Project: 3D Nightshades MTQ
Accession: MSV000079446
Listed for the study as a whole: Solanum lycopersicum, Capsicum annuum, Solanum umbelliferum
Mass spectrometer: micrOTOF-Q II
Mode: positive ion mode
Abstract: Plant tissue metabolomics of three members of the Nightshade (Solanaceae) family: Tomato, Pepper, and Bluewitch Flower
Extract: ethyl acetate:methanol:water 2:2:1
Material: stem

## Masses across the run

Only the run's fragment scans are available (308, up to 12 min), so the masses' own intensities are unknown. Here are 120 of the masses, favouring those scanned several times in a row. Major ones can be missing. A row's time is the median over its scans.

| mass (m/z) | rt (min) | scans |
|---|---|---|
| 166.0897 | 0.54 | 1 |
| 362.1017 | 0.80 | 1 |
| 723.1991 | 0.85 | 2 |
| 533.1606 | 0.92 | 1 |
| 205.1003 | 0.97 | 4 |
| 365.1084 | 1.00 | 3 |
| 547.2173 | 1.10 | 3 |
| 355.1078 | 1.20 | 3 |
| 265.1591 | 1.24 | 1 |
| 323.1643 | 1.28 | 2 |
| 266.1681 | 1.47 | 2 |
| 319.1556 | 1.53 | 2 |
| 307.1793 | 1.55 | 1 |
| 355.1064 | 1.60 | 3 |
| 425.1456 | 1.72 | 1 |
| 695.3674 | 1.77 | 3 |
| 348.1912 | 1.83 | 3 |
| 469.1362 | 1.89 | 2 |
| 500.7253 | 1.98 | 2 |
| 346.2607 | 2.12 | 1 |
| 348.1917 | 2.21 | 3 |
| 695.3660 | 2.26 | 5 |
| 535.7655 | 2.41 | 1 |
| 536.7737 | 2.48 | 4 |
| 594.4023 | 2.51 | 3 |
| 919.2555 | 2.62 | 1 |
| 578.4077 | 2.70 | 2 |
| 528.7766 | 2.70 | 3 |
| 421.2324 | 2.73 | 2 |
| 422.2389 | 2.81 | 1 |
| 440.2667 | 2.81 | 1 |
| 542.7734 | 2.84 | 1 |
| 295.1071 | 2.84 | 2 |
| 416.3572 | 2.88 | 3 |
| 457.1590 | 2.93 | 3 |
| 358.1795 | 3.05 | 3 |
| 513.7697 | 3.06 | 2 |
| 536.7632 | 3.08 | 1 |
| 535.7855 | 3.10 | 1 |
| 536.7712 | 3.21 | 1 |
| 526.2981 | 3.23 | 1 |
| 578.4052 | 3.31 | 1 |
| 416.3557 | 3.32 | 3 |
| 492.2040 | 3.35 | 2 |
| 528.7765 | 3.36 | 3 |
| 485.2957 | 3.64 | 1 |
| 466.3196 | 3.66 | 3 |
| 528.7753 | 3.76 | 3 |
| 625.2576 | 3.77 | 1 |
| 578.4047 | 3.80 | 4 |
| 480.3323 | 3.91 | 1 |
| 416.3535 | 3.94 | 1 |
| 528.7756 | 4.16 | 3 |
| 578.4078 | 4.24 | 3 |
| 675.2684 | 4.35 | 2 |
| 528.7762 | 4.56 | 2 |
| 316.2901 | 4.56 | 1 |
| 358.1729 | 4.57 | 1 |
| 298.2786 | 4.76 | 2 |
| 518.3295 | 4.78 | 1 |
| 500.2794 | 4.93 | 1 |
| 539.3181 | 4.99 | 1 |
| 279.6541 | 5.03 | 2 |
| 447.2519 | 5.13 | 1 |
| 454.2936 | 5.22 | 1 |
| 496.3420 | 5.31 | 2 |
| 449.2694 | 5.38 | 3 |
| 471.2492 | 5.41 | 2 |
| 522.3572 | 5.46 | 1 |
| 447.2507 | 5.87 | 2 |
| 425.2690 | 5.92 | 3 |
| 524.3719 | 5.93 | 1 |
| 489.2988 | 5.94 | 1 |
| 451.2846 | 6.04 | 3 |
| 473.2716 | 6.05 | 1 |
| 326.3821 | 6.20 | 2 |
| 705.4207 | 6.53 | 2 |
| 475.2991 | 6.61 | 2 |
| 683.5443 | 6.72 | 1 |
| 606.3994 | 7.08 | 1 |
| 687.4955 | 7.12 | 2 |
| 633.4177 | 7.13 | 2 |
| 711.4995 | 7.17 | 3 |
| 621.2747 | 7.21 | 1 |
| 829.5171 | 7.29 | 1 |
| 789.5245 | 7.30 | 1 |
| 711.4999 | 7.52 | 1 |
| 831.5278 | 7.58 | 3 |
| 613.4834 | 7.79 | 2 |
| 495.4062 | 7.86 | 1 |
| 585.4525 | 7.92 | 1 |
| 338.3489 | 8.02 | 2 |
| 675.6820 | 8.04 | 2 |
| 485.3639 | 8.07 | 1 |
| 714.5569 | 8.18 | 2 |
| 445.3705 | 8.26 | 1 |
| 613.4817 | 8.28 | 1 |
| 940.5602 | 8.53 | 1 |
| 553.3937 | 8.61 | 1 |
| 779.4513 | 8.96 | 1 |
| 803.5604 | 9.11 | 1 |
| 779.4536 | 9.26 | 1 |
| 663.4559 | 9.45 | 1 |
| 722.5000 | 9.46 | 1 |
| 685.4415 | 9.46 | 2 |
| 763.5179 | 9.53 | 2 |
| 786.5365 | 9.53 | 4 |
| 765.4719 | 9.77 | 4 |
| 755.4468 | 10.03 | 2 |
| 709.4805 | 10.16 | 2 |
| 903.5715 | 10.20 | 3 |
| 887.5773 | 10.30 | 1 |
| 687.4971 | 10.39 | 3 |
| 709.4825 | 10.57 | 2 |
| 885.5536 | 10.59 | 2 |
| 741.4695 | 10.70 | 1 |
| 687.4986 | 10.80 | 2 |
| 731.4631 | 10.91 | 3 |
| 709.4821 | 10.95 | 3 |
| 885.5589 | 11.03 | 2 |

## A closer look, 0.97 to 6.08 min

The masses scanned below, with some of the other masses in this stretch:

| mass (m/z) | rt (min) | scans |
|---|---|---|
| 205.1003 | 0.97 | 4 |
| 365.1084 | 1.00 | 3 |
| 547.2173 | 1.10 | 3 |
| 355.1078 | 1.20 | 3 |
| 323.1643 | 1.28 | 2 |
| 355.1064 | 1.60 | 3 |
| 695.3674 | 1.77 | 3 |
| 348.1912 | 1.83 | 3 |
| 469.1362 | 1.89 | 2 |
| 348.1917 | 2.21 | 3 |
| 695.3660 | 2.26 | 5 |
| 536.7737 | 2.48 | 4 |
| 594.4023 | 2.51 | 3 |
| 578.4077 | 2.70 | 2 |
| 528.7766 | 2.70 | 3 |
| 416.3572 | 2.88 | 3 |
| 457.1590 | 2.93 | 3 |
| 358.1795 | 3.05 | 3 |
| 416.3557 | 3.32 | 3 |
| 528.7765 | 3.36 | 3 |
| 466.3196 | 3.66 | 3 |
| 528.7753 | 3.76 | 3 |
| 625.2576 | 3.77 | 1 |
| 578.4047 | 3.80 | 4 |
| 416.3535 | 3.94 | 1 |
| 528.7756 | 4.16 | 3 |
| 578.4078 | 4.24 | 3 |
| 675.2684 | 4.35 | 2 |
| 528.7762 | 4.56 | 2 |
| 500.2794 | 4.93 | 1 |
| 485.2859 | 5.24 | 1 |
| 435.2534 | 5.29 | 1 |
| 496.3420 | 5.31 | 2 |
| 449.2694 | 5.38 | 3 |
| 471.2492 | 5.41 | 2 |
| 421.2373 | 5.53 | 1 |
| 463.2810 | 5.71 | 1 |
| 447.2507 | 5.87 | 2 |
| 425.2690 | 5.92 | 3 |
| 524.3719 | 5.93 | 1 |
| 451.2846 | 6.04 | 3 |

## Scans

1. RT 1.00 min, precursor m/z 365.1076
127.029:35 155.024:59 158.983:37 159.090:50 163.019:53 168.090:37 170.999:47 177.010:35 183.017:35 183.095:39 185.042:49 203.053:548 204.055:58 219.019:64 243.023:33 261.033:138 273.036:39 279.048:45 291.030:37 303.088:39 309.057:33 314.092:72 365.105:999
The ion is C12H22NaO11+. Likely class: Organooxygen compounds.
Peaks:
365.105 = precursor
291.030 = C8H12NaO10+ loss of C4H10O
203.053 = C6H12NaO6+
185.042 = C6H10NaO5+

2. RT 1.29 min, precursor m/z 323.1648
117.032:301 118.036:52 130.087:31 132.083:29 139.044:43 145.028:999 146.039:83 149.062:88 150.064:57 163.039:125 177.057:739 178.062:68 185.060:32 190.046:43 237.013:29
C16H23N2O5+; most likely C16H22N2O5 as [M+H]+. No structure assigned. Likely class: Cinnamic acids and derivatives.
Structure candidates for C16H22N2O5 [M+H]+, most likely first:
Feruloyl lysine, COc1cc(C=CC(=O)NCCCCC(N)C(=O)O)ccc1O (in silico) 0.12
COc1cc(C=CC(=O)NC(CCCCN)C(=O)O)ccc1O (in silico) 0.03
none of these 0.85
Peaks:
163.039 = C9H7O3+
145.028 = C9H5O2+
117.032 = C8H5O+

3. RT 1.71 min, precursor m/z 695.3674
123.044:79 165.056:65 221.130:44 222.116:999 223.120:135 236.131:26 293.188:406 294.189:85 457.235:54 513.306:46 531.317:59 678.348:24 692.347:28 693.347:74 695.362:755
C37H51N4O9+; most likely C37H50N4O9 as [M+H]+. No structure assigned. Likely class: Phenols.
Structure candidates for C37H50N4O9 [M+H]+, most likely first:
NCCCN(CCCCN(CCCNC(=O)CCc1ccc(O)c(O)c1)C(=O)CCc1ccc(O)c(O)c1)C(=O)CCc1ccc(O)c(O)c1 0.19
O=C(CCc1ccc(O)c(O)c1)NCCCNCCCCN(CCCNC(=O)CCc1ccc(O)c(O)c1)C(=O)CCc1ccc(O)c(O)c1 (in silico) 0.19
none of these 0.62
Peaks:
695.362 = precursor
221.130 = C12H17N2O2+
165.056 = C9H9O3+
123.044 = C7H7O2+

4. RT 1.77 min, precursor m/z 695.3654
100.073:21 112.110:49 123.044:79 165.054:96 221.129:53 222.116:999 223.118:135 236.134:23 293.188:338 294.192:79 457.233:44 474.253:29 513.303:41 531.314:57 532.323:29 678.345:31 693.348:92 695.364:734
C37H51N4O9+; most likely C37H50N4O9 as [M+H]+. No structure assigned. Likely class: Phenols.
Structure candidates for C37H50N4O9 [M+H]+, most likely first:
NCCCN(CCCCN(CCCNC(=O)CCc1ccc(O)c(O)c1)C(=O)CCc1ccc(O)c(O)c1)C(=O)CCc1ccc(O)c(O)c1 0.19
O=C(CCc1ccc(O)c(O)c1)NCCCNCCCCN(CCCNC(=O)CCc1ccc(O)c(O)c1)C(=O)CCc1ccc(O)c(O)c1 (in silico) 0.19
none of these 0.62
Peaks:
695.364 = precursor
221.129 = C12H17N2O2+
165.054 = C9H9O3+
123.044 = C7H7O2+

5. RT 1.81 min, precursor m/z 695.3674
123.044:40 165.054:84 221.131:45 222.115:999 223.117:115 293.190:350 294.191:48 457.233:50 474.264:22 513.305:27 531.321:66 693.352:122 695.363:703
C37H51N4O9+; most likely C37H50N4O9 as [M+H]+. No structure assigned. Likely class: Phenols.
Structure candidates for C37H50N4O9 [M+H]+, most likely first:
NCCCN(CCCCN(CCCNC(=O)CCc1ccc(O)c(O)c1)C(=O)CCc1ccc(O)c(O)c1)C(=O)CCc1ccc(O)c(O)c1 0.19
O=C(CCc1ccc(O)c(O)c1)NCCCNCCCCN(CCCNC(=O)CCc1ccc(O)c(O)c1)C(=O)CCc1ccc(O)c(O)c1 (in silico) 0.19
none of these 0.62
Peaks:
695.363 = precursor
293.190 = C21H25O+
165.054 = C9H9O3+
123.044 = C7H7O2+

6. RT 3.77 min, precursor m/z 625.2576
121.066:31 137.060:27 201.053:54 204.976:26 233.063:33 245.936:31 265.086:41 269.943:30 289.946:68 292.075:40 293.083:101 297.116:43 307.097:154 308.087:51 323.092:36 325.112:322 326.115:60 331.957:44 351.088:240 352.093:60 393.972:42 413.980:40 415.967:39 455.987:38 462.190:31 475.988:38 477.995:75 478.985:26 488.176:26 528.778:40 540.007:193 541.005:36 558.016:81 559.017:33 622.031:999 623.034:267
The ion is C36H37N2O8+. Some main peaks are unassigned, so the spectrum may be mixed.

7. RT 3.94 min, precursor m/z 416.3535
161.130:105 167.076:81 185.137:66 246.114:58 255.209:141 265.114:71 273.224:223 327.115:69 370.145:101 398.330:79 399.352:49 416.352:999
Tentatively Tomatidine, CC1CCC2(NC1)OC1CC3C4CCC5CC(O)CCC5(C)C4CCC3(C)C1C2C (C27H45NO2, [M+H]+).

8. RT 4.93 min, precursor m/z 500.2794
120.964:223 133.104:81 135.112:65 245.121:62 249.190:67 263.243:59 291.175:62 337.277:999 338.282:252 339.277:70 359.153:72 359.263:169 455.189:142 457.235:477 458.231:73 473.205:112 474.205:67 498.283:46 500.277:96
Likely the lipid LPE 18:2 (C23H44NO7P, [M+Na]+). This scan alone may not settle the call.
Peaks:
500.277 = precursor
458.231 = C20H38NNaO7P+ loss of C3H6
457.235 = C21H39NaO7P+ loss of C2H5N
337.277 = C21H37O3+
291.175 = C14H28O4P+

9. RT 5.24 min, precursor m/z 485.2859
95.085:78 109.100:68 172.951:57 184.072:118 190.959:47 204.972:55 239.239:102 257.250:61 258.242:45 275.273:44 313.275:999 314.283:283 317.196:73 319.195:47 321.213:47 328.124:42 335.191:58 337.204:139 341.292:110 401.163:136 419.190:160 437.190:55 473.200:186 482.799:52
Likely the lipid LPG 16:0 (C22H45O9P, [M+H]+).
Peaks:
337.204 = C19H29O5+
317.196 = C16H29O6+
313.275 = C19H37O3+
275.273 = C20H35+
257.250 = C16H33O2+
239.239 = C16H31O+
204.972 = C2H6O9P+
109.100 = C8H13+
95.085 = C7H11+

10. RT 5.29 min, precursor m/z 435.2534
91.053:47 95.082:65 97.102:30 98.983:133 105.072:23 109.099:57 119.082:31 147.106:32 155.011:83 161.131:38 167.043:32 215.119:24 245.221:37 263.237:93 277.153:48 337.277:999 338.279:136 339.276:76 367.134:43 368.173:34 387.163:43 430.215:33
A weak lead: LPA 18:2, C21H39O7P, [M+H]+.
Peaks:
337.277 = C21H37O3+ loss of H3PO4
263.237 = C18H31O+
155.011 = C3H8O5P+
98.983 = H4O4P+
91.053 = C7H7+

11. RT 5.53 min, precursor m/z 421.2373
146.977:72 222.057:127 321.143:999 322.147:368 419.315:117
Tentatively Tri(butoxyethyl)phosphate, CCCCOCCOP(=O)(OCCOCCCC)OCCOCCCC (C18H39O7P, [M+Na]+).
Structure candidates for C18H39O7P [M+Na]+, most likely first:
Tri(butoxyethyl)phosphate, CCCCOCCOP(=O)(OCCOCCCC)OCCOCCCC 0.58
none of these 0.42
Peaks:
321.143 = C12H27NaO6P+

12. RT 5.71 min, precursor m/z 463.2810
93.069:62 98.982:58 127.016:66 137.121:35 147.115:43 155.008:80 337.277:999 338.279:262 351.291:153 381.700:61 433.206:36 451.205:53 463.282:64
[M+H]+ of C23H43O7P; a weak lead is CCCCCC=CCC=CCCCCCCCC(=O)OCC(O)COP(=O)(O)OCC or something close to it. Likely class: Glycerophospholipids.
Structure candidates for C23H43O7P [M+H]+, most likely first:
CCCCCC=CCC=CCCCCCCCC(=O)OCC(O)COP(=O)(O)OCC 0.41
CCCCCC=CCC=CCCCCCCCC(=O)OC(CO)COP(=O)(O)OCC (in silico) 0.05
none of these 0.54
Peaks:
463.282 = precursor
351.291 = C22H39O3+
337.277 = C21H37O3+
147.115 = C11H15+
98.982 = H4O4P+
93.069 = C7H9+

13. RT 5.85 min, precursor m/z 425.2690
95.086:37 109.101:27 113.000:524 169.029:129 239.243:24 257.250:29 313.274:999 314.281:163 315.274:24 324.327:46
[M+H]+ of C20H41O7P; a weak lead is CCCCCCCCCCCCCCCC(=O)OCC(O)COP(=O)(O)OC or something close to it. Likely class: Glycerophospholipids.
Peaks:
313.274 = C19H37O3+
113.000 = CH6O4P+

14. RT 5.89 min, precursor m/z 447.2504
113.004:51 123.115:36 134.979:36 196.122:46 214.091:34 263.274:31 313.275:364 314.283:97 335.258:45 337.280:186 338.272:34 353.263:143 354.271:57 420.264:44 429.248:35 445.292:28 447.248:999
Comes out with scan 13, and the two masses fit one molecule, C20H41O7P, as [M+H]+ there and [M+Na]+ here. [M+Na]+ of C20H41O7P; a weak lead is CCCCCCCCCCCCCCCC(=O)OCC(O)COP(=O)(O)OC or something close to it.
Peaks:
447.248 = precursor
353.263 = C19H38NaO4+ loss of CH3O3P
335.258 = C19H36NaO3+
313.275 = C19H37O3+

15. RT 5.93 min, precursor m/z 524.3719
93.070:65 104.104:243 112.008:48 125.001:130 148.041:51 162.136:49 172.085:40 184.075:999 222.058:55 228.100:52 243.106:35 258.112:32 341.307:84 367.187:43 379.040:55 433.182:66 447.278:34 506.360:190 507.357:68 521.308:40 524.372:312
The ion is C26H55NO7P+. Likely class: Glycerophospholipids. This scan alone may not settle the call.
Peaks:
524.372 = precursor
506.360 = C26H53NO6P+ loss of H2O
367.187 = C16H32O7P+
341.307 = C21H41O3+
148.041 = C8H6NO2+
125.001 = C2H6O4P+
93.070 = C7H9+

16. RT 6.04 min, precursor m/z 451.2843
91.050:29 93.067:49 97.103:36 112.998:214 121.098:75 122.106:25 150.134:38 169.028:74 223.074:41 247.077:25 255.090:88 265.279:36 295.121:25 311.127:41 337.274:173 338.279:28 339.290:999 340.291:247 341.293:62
C22H44O7P+; most likely C22H43O7P as [M+H]+. No structure assigned.
Structure candidates for C22H43O7P [M+H]+, most likely first:
CCCCCCCCC=CCCCCCCCC(=O)OCC(O)COP(=O)(O)OC 0.44
CCCCCCCCC=CCCCCCCCC(=O)OC(CO)COP(=O)(O)OC 0.22
none of these 0.34
Peaks:
339.290 = C21H39O3+
337.274 = C21H37O3+
311.127 = C12H24O7P+
112.998 = CH6O4P+

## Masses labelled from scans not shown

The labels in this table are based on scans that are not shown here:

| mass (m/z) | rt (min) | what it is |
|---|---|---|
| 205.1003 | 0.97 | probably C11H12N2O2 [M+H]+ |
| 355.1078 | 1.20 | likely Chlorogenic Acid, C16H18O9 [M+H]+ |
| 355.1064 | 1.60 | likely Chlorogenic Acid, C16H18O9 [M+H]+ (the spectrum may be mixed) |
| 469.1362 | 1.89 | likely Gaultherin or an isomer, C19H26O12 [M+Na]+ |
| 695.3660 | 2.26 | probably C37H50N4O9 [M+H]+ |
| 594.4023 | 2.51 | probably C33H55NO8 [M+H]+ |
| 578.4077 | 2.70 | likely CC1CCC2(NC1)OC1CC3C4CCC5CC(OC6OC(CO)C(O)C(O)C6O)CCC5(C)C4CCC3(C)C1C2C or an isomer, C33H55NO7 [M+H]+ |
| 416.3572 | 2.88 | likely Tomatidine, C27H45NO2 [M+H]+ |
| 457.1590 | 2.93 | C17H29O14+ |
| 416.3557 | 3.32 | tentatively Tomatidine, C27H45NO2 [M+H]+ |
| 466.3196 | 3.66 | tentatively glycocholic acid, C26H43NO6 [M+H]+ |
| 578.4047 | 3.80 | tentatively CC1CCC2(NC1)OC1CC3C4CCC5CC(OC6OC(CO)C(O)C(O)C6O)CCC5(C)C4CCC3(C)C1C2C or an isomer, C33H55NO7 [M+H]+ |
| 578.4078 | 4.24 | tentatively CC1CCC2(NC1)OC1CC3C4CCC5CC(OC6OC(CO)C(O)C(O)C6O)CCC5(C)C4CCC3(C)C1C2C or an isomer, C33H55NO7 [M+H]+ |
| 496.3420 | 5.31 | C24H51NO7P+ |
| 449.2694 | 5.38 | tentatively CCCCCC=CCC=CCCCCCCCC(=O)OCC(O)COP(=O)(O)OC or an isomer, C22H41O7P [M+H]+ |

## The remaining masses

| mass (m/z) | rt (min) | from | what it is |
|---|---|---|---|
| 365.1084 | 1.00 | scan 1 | C12H22NaO11+ |
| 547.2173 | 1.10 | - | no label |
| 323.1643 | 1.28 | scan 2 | probably C16H22N2O5 [M+H]+ |
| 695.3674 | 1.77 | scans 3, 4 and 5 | probably C37H50N4O9 [M+H]+ |
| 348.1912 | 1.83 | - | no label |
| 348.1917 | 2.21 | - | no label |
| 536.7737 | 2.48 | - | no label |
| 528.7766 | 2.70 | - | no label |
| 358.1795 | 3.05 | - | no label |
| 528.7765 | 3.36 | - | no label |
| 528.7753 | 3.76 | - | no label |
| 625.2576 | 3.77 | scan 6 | probably C36H37N2O8+ (the spectrum may be mixed) |
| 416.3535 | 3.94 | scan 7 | tentatively Tomatidine, C27H45NO2 [M+H]+ |
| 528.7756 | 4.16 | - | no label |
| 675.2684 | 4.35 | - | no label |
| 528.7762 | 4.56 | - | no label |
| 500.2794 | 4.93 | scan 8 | likely LPE 18:2, C23H44NO7P [M+Na]+ |
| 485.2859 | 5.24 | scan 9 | likely LPG 16:0, C22H45O9P [M+H]+ |
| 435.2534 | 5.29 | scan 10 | tentatively LPA 18:2, C21H39O7P [M+H]+ |
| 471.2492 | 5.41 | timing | probably [M+Na]+ of the molecule that gives 449.2694 (tentatively CCCCCC=CCC=CCCCCCCCC(=O)OCC(O)COP(=O)(O)OC or an isomer) |
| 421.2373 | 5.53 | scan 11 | tentatively Tri(butoxyethyl)phosphate, C18H39O7P [M+Na]+, usually a lab contaminant |
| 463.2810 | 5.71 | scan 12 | tentatively CCCCCC=CCC=CCCCCCCCC(=O)OCC(O)COP(=O)(O)OCC or an isomer, C23H43O7P [M+H]+ |
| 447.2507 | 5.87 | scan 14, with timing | probably [M+Na]+ of the molecule that gives 425.2690 (tentatively CCCCCCCCCCCCCCCC(=O)OCC(O)COP(=O)(O)OC or an isomer) |
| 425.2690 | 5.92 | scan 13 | tentatively CCCCCCCCCCCCCCCC(=O)OCC(O)COP(=O)(O)OC or an isomer, C20H41O7P [M+H]+ |
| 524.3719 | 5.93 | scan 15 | probably C26H55NO7P+ |
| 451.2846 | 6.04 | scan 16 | probably C22H43O7P [M+H]+ |

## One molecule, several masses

- At 5.38 min, 2 masses probably come from one molecule, tentatively CCCCCC=CCC=CCCCCCCCC(=O)OCC(O)COP(=O)(O)OC or an isomer (C22H41O7P): 449.2694 [M+H]+ and 471.2492 [M+Na]+.
- At 5.92 min, 2 masses probably come from one molecule, tentatively CCCCCCCCCCCCCCCC(=O)OCC(O)COP(=O)(O)OC or an isomer (C20H41O7P): 425.2690 [M+H]+ and 447.2507 [M+Na]+.